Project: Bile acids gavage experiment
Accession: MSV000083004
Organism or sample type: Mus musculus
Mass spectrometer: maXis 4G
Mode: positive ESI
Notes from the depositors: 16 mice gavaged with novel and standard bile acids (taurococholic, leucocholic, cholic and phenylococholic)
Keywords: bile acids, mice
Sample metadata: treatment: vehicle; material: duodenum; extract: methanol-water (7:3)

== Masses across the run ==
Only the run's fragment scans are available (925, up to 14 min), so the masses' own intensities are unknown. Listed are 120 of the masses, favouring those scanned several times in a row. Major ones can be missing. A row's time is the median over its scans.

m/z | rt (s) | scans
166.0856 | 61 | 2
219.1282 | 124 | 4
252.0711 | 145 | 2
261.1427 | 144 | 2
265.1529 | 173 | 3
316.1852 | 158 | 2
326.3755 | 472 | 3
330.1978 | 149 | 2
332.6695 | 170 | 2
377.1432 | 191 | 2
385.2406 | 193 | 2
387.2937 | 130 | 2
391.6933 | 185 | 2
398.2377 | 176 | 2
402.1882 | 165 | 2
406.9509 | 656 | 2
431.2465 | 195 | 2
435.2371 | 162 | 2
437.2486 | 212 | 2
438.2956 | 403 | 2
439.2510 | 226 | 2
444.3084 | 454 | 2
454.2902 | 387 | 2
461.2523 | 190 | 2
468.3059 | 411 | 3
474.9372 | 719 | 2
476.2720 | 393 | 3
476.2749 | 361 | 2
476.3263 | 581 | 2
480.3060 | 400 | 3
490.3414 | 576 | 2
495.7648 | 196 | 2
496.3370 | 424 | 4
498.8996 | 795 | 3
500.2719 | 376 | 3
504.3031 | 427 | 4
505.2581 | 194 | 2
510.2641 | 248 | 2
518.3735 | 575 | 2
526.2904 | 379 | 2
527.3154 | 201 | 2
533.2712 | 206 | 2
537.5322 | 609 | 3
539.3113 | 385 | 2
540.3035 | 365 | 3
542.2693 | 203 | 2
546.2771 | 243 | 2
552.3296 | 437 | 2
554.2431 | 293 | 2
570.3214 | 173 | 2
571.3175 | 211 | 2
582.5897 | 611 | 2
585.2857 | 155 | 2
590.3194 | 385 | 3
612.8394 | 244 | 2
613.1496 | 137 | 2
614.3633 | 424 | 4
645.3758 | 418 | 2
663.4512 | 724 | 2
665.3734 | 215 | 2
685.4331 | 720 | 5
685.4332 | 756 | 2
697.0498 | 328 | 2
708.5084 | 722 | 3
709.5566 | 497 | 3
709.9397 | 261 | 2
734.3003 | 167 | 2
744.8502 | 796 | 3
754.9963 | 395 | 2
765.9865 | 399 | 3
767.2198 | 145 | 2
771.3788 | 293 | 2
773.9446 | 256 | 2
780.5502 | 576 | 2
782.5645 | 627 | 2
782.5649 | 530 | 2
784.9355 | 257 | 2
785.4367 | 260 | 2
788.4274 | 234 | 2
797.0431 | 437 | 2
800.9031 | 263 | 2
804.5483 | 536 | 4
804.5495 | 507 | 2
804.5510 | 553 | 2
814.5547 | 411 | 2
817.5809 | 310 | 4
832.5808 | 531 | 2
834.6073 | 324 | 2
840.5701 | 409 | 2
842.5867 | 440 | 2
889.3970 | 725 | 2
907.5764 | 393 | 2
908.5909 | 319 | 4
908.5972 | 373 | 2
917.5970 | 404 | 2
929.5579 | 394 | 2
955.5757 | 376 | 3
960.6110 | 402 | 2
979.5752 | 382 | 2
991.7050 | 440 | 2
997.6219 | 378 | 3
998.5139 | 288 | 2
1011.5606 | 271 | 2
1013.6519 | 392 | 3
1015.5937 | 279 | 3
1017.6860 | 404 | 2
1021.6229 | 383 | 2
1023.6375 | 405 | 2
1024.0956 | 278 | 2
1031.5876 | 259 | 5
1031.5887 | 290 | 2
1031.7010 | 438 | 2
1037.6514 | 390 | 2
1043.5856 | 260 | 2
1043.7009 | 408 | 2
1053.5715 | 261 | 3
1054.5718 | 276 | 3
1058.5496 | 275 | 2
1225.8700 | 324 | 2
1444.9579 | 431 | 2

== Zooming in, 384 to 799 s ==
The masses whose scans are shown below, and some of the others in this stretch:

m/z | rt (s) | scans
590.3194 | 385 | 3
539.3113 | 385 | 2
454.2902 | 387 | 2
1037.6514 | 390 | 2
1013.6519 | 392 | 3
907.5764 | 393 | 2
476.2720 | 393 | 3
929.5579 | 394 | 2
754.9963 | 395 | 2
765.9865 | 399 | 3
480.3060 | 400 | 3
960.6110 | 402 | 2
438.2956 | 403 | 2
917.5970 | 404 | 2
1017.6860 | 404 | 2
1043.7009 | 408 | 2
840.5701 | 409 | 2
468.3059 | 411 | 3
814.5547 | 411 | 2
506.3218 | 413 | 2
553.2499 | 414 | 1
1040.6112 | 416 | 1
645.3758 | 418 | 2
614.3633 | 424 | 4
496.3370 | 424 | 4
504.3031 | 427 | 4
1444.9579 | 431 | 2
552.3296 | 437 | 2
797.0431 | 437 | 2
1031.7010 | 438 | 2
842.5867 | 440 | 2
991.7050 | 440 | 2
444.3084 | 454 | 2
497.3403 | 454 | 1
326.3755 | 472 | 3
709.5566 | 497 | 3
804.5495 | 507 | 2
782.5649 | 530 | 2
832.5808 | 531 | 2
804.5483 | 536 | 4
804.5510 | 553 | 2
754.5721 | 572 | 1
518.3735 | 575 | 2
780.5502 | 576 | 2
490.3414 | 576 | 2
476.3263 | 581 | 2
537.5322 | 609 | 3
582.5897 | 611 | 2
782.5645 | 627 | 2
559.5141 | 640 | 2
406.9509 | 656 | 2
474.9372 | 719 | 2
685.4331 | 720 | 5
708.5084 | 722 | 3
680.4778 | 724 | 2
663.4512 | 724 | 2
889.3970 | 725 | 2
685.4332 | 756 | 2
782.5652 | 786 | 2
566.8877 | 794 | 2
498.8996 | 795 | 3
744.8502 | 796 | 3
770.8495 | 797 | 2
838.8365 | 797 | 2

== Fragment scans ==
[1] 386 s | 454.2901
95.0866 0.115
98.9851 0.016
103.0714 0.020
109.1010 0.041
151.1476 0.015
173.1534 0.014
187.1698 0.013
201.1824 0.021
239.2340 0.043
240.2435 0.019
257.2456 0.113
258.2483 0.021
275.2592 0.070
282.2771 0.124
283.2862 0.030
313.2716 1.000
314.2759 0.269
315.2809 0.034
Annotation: Fragment formulas: 275.2592 C16H35O3+, 109.1010 C8H13+. LPE 16:0, C21H44NO7P, [M+H]+; lysophosphatidylethanolamine by its class-specific fragments. The spectrum gives chain length, not branching or attachment site.

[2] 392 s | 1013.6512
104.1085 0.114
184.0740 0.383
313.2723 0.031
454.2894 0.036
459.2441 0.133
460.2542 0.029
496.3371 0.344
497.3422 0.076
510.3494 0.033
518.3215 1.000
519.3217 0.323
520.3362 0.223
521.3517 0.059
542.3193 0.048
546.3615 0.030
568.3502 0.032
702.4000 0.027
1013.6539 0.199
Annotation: Ion formula C48H100N2NaO14P2+; adduct and structure open. (p = 0.99) Class: Glycerophospholipids.

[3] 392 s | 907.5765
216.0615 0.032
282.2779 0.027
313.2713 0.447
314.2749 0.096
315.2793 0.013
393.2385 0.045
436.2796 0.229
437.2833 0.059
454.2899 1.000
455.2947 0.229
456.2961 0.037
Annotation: Ion formula C42H89N2O14P2+; adduct and structure open. (p = 1.00) Class: Glycerophospholipids.

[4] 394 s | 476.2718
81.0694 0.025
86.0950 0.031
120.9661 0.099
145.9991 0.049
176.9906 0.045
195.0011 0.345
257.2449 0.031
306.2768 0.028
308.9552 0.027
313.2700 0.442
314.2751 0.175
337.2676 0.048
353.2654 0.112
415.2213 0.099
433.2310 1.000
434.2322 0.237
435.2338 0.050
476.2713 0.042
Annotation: Likely the lipid LPE 16:0 (C21H44NO7P, [M+Na]+). This scan alone may not settle the call. (p = 0.77)

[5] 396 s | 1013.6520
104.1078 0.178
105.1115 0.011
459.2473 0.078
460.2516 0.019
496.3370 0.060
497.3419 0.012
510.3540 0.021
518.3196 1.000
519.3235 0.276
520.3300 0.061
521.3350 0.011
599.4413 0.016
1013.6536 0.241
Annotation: Ion formula C48H100N2NaO14P2+; adduct and structure open. (p = 0.99) Class: Glycerophospholipids.

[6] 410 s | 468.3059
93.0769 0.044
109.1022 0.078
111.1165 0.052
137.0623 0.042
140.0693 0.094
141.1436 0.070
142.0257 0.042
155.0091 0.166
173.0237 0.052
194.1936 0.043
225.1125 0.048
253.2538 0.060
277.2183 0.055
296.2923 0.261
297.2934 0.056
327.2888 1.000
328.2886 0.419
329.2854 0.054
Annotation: Assigned ions: 327.2888 C20H39O3+, 253.2538 C17H33O+, 225.1125 C12H17O4+, 142.0257 C2H9NO4P+, 111.1165 C8H15+, 109.1022 C8H13+. LPE 17:0, C22H46NO7P, [M+H]+; lysophosphatidylethanolamine by its class-specific fragments. The spectrum gives chain length, not branching or attachment site.

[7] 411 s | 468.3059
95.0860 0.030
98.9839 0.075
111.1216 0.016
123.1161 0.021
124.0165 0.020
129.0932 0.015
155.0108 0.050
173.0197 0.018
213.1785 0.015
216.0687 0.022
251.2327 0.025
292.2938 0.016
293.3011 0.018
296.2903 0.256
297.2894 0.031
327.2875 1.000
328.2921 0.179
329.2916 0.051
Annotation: Assigned product ions: 155.0108 C3H8O5P+, 98.9839 H4O4P+. Fragments are those of a lysophosphatidylethanolamine. Mass fits LPE 17:0, C22H46NO7P, as [M+H]+.

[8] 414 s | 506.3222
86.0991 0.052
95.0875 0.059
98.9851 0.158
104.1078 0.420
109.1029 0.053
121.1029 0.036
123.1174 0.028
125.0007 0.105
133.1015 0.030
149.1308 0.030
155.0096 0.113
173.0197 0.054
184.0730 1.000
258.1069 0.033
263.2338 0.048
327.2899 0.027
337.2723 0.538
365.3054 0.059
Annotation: Assigned product ions: 337.2723 C21H37O3+, 184.0730 C5H15NO4P+. Ion formula C25H49NO7P+; adduct and structure open. (p = 1.00) Class: Glycerophospholipids.

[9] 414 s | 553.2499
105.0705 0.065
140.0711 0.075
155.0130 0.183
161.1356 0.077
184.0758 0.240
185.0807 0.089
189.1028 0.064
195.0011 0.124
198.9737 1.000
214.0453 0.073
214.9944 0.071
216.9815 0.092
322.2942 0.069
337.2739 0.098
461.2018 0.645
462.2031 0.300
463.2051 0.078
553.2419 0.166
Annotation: By mass alone: 140.0711 C7H10NO2+, 105.0705 C8H9+.

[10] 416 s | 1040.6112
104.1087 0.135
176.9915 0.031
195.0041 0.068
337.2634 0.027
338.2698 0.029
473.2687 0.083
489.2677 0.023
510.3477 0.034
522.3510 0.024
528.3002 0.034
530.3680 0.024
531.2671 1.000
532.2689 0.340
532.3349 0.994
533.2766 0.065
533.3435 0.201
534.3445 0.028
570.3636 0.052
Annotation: Ion formula probably C46H96N3O18P2+. Another ion of the same compound would help confirm this. Some main peaks are unassigned, so the spectrum may be mixed.

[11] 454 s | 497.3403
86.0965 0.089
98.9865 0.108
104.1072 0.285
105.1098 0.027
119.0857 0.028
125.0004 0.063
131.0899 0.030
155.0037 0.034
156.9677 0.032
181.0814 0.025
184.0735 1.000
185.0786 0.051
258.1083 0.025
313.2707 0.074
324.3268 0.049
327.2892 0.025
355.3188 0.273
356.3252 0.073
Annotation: Ion formula C24H51NO7P+; adduct and structure open. The selected precursor is its M+1 isotope peak. (p = 0.97)

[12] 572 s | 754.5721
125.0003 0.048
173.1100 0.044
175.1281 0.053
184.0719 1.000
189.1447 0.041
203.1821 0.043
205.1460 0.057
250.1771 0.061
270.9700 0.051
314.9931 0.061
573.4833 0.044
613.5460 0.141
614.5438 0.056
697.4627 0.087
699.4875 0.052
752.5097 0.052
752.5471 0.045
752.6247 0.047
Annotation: Ion formula probably C43H81NO7P+.

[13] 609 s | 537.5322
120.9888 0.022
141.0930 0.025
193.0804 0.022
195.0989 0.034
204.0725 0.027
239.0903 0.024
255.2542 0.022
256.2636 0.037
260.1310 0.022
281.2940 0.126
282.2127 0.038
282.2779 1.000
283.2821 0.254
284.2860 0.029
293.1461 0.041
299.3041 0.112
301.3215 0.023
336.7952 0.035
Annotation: Tentatively N-[2-(hexadecanoylamino)ethyl]hexadecanamide, CCCCCCCCCCCCCCCC(=O)NCCNC(=O)CCCCCCCCCCCCCCC or a related isomer (C34H68N2O2, [M+H]+). (p = 0.59) Class: Fatty Acyls. This scan alone may not settle the call.

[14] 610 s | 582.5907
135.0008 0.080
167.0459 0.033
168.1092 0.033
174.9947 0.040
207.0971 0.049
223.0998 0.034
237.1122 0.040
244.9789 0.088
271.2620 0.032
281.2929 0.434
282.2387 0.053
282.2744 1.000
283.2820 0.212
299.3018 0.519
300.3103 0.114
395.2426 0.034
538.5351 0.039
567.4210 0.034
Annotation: Ion formula probably C36H76N3O2+. This scan alone may not settle the call. Some main peaks are unassigned, so the spectrum may be mixed.

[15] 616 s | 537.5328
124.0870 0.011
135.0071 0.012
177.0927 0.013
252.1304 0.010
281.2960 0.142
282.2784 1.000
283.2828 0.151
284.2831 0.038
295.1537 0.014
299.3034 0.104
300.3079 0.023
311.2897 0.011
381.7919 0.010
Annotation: Tentatively N-[2-(hexadecanoylamino)ethyl]hexadecanamide, CCCCCCCCCCCCCCCC(=O)NCCNC(=O)CCCCCCCCCCCCCCC or a related isomer (C34H68N2O2, [M+H]+). (p = 0.59) Class: Fatty Acyls. This scan alone may not settle the call.

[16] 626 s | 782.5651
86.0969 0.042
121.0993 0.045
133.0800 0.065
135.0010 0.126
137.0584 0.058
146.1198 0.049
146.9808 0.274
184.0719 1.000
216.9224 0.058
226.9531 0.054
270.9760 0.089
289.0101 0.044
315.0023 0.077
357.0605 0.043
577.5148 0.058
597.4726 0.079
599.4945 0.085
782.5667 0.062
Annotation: Fragments: 289.0101 C10H10O8P+, 86.0969 C5H12N+. Ion formula probably C44H81NO8P+.

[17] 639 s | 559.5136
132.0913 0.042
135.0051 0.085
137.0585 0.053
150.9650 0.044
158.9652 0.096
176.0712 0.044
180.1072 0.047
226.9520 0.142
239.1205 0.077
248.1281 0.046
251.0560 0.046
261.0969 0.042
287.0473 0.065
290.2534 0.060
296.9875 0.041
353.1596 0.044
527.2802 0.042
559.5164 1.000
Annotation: Ion formula C34H68N2NaO2+; adduct and structure open. Another ion of the same compound would help confirm this.

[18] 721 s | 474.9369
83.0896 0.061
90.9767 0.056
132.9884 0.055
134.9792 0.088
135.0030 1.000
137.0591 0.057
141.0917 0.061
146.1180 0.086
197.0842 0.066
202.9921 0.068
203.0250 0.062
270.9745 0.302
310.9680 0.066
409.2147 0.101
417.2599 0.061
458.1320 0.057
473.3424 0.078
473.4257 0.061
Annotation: By mass alone: 146.1180 C7H16NO2+, 141.0917 C8H13O2+.

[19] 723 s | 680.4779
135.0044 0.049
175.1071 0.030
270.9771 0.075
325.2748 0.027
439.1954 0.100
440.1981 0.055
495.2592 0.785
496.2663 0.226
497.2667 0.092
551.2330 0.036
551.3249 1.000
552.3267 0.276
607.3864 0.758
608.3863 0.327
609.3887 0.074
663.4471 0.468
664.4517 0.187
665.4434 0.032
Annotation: Ion formula probably C42H67NO4P+. This scan alone may not settle the call.

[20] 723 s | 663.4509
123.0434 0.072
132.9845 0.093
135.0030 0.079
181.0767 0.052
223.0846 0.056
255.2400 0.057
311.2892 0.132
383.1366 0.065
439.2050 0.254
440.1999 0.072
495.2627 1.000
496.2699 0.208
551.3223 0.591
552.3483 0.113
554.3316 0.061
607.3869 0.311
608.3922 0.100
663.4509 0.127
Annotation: Ion formula C42H64O4P+; adduct and structure open. This scan alone may not settle the call.

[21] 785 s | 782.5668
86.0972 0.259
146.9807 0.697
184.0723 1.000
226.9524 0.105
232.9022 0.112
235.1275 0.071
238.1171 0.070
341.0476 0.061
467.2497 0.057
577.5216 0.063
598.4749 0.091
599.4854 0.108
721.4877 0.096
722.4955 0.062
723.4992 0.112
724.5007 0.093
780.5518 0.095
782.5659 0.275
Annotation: Fragment formulas: 723.4992 C41H72O8P+, 599.4854 C42H63O2+, 86.0972 C5H12N+. Likely the lipid PC 36:4 (C44H80NO8P, [M+H]+). (p = 0.76)

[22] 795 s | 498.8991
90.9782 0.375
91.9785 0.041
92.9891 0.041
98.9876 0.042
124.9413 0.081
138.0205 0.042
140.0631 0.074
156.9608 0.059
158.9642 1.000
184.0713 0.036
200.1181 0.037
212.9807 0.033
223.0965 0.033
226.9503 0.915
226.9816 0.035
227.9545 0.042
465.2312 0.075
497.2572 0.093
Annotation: Reads as salt cluster ion. (p = 0.96)

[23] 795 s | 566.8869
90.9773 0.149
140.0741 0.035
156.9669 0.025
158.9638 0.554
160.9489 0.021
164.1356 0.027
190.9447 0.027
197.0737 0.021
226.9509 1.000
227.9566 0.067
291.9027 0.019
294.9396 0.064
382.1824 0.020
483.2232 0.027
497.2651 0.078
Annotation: Reads as salt cluster ion. (p = 0.80)

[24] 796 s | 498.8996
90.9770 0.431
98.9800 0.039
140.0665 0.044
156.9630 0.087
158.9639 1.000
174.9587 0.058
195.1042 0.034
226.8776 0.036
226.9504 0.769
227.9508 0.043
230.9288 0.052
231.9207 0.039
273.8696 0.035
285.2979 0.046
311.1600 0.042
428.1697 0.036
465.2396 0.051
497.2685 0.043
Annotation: Reads as salt cluster ion. (p = 0.96)

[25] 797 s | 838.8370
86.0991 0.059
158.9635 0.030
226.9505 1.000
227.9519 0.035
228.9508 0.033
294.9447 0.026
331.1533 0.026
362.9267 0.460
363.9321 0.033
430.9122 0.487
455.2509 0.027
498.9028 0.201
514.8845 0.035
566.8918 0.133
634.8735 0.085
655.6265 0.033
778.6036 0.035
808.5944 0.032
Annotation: Reads as salt cluster ion. (p = 0.89)

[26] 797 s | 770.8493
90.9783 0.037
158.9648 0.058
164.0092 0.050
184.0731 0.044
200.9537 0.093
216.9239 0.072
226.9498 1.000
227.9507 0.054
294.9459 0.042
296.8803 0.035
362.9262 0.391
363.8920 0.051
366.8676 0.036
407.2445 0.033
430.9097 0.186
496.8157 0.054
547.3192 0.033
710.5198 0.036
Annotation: Reads as salt cluster ion. This scan alone may not settle the call. (p = 0.88)

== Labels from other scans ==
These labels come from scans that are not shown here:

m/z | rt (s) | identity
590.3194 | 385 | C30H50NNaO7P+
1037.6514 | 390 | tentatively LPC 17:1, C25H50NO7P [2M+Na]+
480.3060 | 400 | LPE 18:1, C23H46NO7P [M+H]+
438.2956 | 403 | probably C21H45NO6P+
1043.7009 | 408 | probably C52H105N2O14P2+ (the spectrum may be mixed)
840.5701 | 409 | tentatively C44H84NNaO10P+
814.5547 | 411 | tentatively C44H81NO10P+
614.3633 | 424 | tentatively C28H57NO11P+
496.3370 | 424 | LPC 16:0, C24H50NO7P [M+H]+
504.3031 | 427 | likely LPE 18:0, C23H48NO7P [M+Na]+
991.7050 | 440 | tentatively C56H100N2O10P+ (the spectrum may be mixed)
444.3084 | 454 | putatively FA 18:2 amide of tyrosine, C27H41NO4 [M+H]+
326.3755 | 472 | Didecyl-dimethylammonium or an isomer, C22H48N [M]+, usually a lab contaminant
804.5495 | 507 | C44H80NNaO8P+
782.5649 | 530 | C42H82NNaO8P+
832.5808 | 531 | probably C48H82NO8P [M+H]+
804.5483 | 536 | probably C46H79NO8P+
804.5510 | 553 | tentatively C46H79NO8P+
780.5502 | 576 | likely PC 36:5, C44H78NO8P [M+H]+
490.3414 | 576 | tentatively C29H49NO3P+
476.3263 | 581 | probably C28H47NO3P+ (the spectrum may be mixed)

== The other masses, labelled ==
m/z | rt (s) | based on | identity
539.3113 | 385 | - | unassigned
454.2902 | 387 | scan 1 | LPE 16:0, C21H44NO7P [M+H]+
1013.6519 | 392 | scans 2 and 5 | C48H100N2NaO14P2+
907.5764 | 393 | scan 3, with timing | probably [2M+H]+ of the molecule that gives 476.2720 (likely LPE 16:0)
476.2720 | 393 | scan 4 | likely LPE 16:0, C21H44NO7P [M+Na]+
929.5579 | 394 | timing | probably [2M+Na]+ of the molecule that gives 476.2720 (likely LPE 16:0)
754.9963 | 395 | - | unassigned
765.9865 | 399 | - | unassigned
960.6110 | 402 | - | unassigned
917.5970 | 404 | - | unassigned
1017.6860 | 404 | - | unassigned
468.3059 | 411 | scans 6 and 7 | LPE 17:0, C22H46NO7P [M+H]+
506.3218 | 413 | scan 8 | C25H49NO7P+
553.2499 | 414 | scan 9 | unassigned
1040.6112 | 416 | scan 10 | tentatively C46H96N3O18P2+ (the spectrum may be mixed)
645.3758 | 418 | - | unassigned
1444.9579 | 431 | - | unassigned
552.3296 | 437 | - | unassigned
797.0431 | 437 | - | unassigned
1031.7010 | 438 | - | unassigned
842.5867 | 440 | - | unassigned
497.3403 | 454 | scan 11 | perhaps an isotope peak of C24H51NO7P+
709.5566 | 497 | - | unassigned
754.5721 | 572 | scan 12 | tentatively C43H81NO7P+
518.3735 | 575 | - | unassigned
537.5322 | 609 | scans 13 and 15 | tentatively N-[2-(hexadecanoylamino)ethyl]hexadecanamide or an isomer, C34H68N2O2 [M+H]+, usually a lab contaminant
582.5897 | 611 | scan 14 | tentatively C36H76N3O2+ (the spectrum may be mixed)
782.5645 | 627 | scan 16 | tentatively C44H81NO8P+
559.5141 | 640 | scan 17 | probably C34H68N2NaO2+
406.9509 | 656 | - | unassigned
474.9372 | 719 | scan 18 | unassigned
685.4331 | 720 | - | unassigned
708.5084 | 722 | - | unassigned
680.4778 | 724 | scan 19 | tentatively C42H67NO4P+
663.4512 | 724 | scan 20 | probably C42H64O4P+
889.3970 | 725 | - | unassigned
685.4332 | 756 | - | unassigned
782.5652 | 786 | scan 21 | likely PC 36:4, C44H80NO8P [M+H]+
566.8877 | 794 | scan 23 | probably a salt cluster ion
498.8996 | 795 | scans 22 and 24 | probably a salt cluster ion
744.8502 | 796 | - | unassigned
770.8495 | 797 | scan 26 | probably a salt cluster ion
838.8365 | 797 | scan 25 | probably a salt cluster ion

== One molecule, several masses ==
- At 393 s, 3 masses probably come from one molecule, likely LPE 16:0 (C21H44NO7P): 476.2720 [M+Na]+, 907.5764 [2M+H]+ and 929.5579 [2M+Na]+.